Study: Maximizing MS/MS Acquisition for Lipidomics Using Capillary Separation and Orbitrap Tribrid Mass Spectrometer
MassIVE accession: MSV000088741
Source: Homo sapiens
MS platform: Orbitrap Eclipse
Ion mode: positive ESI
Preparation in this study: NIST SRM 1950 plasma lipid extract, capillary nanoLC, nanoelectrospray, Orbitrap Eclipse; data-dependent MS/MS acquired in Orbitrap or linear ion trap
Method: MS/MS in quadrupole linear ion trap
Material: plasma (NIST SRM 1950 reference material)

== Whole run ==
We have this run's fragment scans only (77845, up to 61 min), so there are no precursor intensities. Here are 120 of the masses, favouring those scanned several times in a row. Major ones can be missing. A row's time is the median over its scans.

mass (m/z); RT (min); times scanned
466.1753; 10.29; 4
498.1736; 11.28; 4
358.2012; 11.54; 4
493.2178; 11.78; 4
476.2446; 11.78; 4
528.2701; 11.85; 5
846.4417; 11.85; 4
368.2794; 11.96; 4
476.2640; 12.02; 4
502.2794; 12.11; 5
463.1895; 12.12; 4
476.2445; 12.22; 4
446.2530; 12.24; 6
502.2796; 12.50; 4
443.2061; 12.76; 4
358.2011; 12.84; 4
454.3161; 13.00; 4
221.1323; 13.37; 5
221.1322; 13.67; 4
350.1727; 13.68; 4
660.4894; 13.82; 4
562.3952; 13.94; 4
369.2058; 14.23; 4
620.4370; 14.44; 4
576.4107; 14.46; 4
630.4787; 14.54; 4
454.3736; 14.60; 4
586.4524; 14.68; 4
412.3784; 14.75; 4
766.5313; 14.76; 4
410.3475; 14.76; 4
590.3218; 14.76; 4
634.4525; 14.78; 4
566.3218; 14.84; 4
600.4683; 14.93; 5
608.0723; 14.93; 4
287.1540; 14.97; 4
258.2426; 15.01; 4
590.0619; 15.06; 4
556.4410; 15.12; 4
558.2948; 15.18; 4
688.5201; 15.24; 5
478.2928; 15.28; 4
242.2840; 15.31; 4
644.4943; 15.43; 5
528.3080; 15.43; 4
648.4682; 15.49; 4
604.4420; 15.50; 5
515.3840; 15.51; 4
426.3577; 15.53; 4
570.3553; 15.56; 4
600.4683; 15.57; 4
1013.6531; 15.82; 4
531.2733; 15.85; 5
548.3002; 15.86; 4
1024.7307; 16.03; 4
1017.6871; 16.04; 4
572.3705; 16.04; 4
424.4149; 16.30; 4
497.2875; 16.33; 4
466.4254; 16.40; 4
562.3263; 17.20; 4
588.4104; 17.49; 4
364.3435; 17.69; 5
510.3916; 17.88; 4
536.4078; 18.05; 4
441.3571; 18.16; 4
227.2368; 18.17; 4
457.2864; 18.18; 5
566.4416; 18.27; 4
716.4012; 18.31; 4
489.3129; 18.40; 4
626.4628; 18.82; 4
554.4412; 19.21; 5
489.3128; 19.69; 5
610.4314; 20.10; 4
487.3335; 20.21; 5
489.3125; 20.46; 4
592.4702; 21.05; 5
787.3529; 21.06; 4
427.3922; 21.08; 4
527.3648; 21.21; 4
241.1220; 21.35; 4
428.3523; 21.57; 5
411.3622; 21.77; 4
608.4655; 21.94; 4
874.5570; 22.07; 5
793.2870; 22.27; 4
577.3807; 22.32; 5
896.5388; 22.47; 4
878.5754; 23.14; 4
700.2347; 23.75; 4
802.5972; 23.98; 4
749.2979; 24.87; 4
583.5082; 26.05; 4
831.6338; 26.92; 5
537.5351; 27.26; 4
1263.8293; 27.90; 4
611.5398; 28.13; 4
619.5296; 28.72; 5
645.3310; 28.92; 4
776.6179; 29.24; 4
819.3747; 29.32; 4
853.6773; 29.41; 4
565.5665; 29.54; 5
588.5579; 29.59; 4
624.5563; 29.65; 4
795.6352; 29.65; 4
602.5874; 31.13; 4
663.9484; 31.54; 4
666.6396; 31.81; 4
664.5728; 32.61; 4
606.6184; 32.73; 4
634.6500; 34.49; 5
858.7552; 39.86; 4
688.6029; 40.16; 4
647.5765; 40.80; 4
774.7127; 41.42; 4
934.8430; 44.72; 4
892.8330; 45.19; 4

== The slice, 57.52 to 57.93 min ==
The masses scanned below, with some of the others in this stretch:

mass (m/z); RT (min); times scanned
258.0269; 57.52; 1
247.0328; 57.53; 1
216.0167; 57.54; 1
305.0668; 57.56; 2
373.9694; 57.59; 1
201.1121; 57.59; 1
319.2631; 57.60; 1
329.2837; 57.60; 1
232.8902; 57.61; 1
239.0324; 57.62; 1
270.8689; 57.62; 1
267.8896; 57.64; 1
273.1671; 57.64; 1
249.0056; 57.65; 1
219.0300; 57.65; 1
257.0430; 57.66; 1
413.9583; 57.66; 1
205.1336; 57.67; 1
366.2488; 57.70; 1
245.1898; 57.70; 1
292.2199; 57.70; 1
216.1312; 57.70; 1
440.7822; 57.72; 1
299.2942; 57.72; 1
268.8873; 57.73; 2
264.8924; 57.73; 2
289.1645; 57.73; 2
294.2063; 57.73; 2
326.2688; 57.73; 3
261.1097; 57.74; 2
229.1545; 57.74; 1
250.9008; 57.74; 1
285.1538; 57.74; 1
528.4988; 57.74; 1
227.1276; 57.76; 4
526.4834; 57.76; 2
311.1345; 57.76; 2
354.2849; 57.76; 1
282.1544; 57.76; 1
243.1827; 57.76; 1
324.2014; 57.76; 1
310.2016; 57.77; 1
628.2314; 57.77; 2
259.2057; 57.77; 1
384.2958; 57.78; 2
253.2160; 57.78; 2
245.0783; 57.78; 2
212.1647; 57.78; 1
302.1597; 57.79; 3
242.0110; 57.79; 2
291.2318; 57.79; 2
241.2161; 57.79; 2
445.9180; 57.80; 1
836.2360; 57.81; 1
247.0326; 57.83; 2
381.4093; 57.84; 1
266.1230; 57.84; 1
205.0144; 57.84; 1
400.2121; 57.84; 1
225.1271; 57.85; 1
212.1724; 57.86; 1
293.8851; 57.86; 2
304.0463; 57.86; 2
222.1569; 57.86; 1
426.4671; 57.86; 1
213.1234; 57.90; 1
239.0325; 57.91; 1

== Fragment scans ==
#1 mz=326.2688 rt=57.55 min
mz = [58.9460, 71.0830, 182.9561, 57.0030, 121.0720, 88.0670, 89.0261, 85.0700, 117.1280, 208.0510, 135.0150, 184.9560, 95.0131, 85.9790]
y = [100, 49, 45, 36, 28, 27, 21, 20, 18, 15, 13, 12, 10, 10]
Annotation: Best ion formula, uncertain: C19H36NO3+. Much of the strong signal is not assigned to this ion.

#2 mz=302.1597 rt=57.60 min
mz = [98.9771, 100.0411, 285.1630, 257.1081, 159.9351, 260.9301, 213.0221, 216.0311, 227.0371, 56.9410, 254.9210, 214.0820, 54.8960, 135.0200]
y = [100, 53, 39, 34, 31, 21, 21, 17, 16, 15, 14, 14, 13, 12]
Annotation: The ion is C14H24NO6+. A better scan would help confirm this. Much of the strong signal is not assigned to this ion.

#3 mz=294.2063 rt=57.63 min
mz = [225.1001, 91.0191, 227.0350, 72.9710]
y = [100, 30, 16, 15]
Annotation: Best ion formula, uncertain: C17H28NO3+. Much of the strong signal is not assigned to this ion.

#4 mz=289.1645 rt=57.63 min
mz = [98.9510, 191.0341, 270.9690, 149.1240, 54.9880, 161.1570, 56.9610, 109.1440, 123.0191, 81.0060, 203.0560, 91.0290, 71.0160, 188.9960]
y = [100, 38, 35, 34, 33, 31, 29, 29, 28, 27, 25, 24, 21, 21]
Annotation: Unknown.

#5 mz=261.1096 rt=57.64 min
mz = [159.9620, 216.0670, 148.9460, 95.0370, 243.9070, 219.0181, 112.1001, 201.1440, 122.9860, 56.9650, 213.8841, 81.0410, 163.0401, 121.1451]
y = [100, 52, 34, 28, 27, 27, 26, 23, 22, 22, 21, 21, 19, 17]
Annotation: Best ion formula, uncertain: C13H18NaO4+. This ion alone may not settle the call. Much of the strong signal is not assigned to this ion.

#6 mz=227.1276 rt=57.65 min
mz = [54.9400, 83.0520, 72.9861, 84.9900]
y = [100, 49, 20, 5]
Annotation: The ion is C12H19O4+. A better scan would help confirm this. Much of the strong signal is not assigned to this ion.

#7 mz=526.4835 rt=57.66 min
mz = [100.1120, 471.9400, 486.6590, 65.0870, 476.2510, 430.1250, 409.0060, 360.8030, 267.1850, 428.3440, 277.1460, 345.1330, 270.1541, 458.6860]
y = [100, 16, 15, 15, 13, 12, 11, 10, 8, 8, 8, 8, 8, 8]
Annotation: Best ion formula, uncertain: C32H64NO4+.
Peak assignments:
  100.1120 C6H14N+

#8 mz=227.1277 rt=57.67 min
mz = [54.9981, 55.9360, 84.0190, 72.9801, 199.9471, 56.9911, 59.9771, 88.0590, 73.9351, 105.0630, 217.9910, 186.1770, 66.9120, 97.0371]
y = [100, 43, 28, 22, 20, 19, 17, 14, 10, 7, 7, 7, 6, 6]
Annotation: The ion is C12H19O4+. A better scan would help confirm this. Much of the strong signal is not assigned to this ion.

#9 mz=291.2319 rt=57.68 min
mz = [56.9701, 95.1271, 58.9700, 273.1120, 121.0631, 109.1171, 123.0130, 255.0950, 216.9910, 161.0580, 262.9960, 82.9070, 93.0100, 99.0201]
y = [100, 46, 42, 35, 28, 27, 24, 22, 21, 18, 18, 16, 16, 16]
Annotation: Best ion formula, uncertain: C19H31O2+. A better scan would help confirm this. Much of the strong signal is not assigned to this ion.

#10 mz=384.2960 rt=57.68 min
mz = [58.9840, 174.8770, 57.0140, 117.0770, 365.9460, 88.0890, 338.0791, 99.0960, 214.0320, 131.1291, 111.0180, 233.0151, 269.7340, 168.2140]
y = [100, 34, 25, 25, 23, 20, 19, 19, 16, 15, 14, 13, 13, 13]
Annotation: No annotation.

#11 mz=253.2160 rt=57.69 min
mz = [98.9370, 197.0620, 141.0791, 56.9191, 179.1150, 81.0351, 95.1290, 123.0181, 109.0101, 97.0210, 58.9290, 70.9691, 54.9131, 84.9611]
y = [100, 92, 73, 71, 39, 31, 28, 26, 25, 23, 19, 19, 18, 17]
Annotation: Unassigned.

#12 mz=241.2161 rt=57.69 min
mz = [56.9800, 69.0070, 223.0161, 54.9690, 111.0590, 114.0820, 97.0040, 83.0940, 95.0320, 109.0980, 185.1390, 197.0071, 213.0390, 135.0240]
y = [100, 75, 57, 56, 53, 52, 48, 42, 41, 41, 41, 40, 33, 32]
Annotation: Best ion formula, uncertain: C15H29O2+. Much of the strong signal is not assigned to this ion.

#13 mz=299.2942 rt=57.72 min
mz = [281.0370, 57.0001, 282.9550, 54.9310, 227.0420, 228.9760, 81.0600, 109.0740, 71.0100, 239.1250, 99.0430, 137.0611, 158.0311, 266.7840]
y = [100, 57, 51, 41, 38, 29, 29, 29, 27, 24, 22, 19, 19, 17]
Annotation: Best ion formula, uncertain: C19H39O2+.

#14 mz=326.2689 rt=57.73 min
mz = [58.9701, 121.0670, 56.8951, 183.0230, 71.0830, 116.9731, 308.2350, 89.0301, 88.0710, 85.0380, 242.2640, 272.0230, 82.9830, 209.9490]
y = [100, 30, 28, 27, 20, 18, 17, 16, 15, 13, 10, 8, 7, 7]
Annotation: Best ion formula, uncertain: C19H36NO3+. Much of the strong signal is not assigned to this ion.

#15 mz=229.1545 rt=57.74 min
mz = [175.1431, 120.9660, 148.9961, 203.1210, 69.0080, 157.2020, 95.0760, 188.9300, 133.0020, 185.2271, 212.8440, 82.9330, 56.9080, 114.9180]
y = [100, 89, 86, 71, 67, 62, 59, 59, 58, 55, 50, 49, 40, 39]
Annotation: Best ion formula, uncertain: C11H21N2O3+. A better scan would help confirm this. Much of the strong signal is not assigned to this ion.

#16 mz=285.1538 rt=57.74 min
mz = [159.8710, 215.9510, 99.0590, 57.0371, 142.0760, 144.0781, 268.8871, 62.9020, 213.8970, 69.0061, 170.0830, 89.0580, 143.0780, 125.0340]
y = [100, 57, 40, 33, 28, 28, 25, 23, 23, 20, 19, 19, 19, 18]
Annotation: Unknown.

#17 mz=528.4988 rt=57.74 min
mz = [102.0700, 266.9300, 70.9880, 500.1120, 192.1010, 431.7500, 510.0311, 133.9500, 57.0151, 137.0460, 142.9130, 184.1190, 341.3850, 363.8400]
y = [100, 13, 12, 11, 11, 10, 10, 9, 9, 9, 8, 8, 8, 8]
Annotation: Best ion formula, uncertain: C32H66NO4+. Much of the strong signal is not assigned to this ion.

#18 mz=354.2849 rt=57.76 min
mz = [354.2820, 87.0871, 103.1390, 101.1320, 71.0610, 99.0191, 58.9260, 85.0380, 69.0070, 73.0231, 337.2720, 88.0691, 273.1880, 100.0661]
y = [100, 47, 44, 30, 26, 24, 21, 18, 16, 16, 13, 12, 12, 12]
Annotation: No annotation.

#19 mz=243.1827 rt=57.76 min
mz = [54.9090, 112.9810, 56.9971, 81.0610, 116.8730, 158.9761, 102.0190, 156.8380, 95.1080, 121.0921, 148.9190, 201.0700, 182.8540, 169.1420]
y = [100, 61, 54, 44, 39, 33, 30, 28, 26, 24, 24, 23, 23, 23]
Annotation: No annotation.

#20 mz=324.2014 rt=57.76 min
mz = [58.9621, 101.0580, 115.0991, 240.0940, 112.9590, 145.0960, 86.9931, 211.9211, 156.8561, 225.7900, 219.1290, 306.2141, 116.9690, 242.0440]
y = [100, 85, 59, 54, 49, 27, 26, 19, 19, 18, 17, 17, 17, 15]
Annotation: Best ion formula, uncertain: C14H30NO7+. This ion alone may not settle the call.

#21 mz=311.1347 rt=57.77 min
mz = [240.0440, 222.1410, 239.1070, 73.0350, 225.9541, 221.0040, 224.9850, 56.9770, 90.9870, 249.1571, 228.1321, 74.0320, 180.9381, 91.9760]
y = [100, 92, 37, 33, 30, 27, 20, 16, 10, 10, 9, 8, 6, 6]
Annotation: Reads as siloxane background ion. A better scan would help confirm this.

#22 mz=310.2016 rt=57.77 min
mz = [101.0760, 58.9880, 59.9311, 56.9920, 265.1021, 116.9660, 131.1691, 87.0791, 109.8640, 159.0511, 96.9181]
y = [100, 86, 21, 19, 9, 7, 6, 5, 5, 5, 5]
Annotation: Best ion formula, uncertain: C17H28NO4+. A better scan would help confirm this. Much of the strong signal is not assigned to this ion.

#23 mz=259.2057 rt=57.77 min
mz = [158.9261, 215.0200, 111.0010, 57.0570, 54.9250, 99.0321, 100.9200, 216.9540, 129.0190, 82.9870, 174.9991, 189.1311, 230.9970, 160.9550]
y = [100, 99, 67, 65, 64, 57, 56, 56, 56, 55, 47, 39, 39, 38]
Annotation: Best ion formula, uncertain: C18H27O+. A better scan would help confirm this. Much of the strong signal is not assigned to this ion.

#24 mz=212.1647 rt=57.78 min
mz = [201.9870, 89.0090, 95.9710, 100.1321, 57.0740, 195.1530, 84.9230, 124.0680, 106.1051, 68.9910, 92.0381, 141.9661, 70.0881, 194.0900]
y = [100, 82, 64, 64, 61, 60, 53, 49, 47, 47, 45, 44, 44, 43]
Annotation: Best ion formula, uncertain: C12H22NO2+.

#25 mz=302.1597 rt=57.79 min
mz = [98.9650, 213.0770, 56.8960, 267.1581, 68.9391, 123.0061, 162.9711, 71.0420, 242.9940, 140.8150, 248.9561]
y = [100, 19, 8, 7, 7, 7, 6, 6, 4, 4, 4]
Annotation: The ion is C14H24NO6+. A better scan would help confirm this. Much of the strong signal is not assigned to this ion.

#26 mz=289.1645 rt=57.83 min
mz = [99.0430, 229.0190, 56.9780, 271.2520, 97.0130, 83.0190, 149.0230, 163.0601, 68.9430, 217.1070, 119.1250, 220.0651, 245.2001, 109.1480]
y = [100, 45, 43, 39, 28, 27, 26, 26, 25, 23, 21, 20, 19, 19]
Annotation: Best ion formula, uncertain: C14H25O6+. Much of the strong signal is not assigned to this ion.

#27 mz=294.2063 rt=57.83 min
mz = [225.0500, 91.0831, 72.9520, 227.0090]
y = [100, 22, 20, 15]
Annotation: Best ion formula, uncertain: C17H28NO3+. This ion alone may not settle the call. Much of the strong signal is not assigned to this ion.

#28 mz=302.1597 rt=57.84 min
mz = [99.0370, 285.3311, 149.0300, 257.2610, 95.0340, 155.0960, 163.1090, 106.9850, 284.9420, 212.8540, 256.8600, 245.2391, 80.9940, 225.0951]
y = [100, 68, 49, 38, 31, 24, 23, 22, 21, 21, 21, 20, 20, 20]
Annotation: The ion is C14H24NO6+. A better scan would help confirm this. Much of the strong signal is not assigned to this ion.

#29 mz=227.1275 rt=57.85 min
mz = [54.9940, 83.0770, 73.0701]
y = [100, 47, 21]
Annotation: The ion is C12H19O4+. A better scan would help confirm this. Much of the strong signal is not assigned to this ion.

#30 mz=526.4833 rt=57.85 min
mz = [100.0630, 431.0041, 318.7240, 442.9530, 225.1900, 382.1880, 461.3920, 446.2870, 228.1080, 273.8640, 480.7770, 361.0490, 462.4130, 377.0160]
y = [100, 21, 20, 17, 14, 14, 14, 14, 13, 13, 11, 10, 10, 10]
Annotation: Best ion formula, uncertain: C32H64NO4+. A better scan would help confirm this. Much of the strong signal is not assigned to this ion.

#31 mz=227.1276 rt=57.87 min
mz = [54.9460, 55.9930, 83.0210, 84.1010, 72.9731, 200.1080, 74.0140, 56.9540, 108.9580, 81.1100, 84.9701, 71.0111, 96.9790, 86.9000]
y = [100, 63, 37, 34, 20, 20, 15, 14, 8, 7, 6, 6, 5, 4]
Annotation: The ion is C12H19O4+. A better scan would help confirm this. Much of the strong signal is not assigned to this ion.

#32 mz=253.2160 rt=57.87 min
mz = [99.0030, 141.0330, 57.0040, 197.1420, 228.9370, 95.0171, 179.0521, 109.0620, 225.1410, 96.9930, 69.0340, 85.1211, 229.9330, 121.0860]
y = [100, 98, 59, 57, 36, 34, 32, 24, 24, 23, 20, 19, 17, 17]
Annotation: Not annotated.

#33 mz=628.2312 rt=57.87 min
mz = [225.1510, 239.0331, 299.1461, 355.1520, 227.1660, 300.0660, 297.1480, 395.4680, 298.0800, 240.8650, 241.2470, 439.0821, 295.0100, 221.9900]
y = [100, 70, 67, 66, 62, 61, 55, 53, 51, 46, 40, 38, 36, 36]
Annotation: Unassigned.

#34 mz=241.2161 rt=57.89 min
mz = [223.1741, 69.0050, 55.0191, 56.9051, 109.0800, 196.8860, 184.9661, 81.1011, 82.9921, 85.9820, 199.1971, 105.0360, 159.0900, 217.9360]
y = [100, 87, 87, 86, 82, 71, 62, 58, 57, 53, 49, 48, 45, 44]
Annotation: Best ion formula, uncertain: C15H29O2+. Much of the strong signal is not assigned to this ion.

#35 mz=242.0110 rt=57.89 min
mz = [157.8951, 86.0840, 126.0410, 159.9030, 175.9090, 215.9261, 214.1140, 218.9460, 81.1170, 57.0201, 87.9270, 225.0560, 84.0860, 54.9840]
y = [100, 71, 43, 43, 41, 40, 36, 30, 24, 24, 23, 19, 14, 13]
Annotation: No annotation.

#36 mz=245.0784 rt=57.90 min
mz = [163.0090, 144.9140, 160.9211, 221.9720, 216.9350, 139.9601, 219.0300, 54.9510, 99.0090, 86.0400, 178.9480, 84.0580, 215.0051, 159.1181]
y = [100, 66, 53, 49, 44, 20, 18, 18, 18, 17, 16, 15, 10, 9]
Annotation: Best ion formula, uncertain: C12H14NaO4+. Much of the strong signal is not assigned to this ion.

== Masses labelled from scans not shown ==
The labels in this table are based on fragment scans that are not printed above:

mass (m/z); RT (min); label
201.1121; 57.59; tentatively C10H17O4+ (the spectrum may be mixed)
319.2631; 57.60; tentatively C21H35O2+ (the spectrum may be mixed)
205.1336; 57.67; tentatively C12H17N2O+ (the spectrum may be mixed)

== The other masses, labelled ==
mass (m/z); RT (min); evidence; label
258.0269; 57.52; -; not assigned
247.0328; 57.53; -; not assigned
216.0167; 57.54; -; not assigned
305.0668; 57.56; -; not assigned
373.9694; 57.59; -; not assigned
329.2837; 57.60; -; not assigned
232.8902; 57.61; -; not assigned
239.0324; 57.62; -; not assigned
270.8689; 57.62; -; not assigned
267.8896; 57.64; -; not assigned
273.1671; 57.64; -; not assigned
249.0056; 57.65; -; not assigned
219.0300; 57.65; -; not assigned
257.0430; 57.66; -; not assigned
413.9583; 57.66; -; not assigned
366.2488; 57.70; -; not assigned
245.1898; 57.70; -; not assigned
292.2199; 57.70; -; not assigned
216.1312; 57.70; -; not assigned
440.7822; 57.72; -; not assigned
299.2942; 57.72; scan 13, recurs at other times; tentatively C19H39O2+ (perhaps background, or a peak's tail)
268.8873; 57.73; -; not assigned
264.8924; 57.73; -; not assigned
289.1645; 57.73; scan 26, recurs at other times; tentatively C14H25O6+ (the spectrum may be mixed) (perhaps background, or a peak's tail)
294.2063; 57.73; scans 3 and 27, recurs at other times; tentatively C17H28NO3+ (the spectrum may be mixed) (perhaps background, or a peak's tail)
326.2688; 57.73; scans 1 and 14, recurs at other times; tentatively C19H36NO3+ (the spectrum may be mixed) (perhaps background, or a peak's tail)
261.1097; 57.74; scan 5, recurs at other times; tentatively C13H18NaO4+ (the spectrum may be mixed) (perhaps background, or a peak's tail)
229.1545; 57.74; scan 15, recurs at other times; tentatively C11H21N2O3+ (the spectrum may be mixed) (perhaps background, or a peak's tail)
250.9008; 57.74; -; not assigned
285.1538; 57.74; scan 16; not assigned
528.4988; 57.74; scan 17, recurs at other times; tentatively C32H66NO4+ (the spectrum may be mixed) (perhaps background, or a peak's tail)
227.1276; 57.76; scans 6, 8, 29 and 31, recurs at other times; probably C12H19O4+ (the spectrum may be mixed) (perhaps background, or a peak's tail)
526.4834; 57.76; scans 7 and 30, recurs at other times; tentatively C32H64NO4+ (perhaps background, or a peak's tail)
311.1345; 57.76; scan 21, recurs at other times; probably a siloxane background ion (perhaps background, or a peak's tail)
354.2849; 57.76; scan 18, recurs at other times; not assigned (perhaps background, or a peak's tail)
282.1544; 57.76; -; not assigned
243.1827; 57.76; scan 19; not assigned
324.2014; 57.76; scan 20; tentatively C14H30NO7+
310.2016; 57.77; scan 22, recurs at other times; tentatively C17H28NO4+ (the spectrum may be mixed) (perhaps background, or a peak's tail)
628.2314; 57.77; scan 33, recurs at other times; not assigned (perhaps background, or a peak's tail)
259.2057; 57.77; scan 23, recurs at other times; tentatively C18H27O+ (the spectrum may be mixed) (perhaps background, or a peak's tail)
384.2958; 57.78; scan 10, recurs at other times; not assigned (perhaps background, or a peak's tail)
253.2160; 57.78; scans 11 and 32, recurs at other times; not assigned (perhaps background, or a peak's tail)
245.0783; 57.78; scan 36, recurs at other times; tentatively C12H14NaO4+ (the spectrum may be mixed) (perhaps background, or a peak's tail)
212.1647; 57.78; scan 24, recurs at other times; tentatively C12H22NO2+ (perhaps background, or a peak's tail)
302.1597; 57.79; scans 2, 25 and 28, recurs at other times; probably C14H24NO6+ (the spectrum may be mixed) (perhaps background, or a peak's tail)
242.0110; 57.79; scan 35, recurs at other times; not assigned (perhaps background, or a peak's tail)
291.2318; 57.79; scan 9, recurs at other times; tentatively C19H31O2+ (the spectrum may be mixed) (perhaps background, or a peak's tail)
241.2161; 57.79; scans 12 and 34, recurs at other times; tentatively C15H29O2+ (the spectrum may be mixed) (perhaps background, or a peak's tail)
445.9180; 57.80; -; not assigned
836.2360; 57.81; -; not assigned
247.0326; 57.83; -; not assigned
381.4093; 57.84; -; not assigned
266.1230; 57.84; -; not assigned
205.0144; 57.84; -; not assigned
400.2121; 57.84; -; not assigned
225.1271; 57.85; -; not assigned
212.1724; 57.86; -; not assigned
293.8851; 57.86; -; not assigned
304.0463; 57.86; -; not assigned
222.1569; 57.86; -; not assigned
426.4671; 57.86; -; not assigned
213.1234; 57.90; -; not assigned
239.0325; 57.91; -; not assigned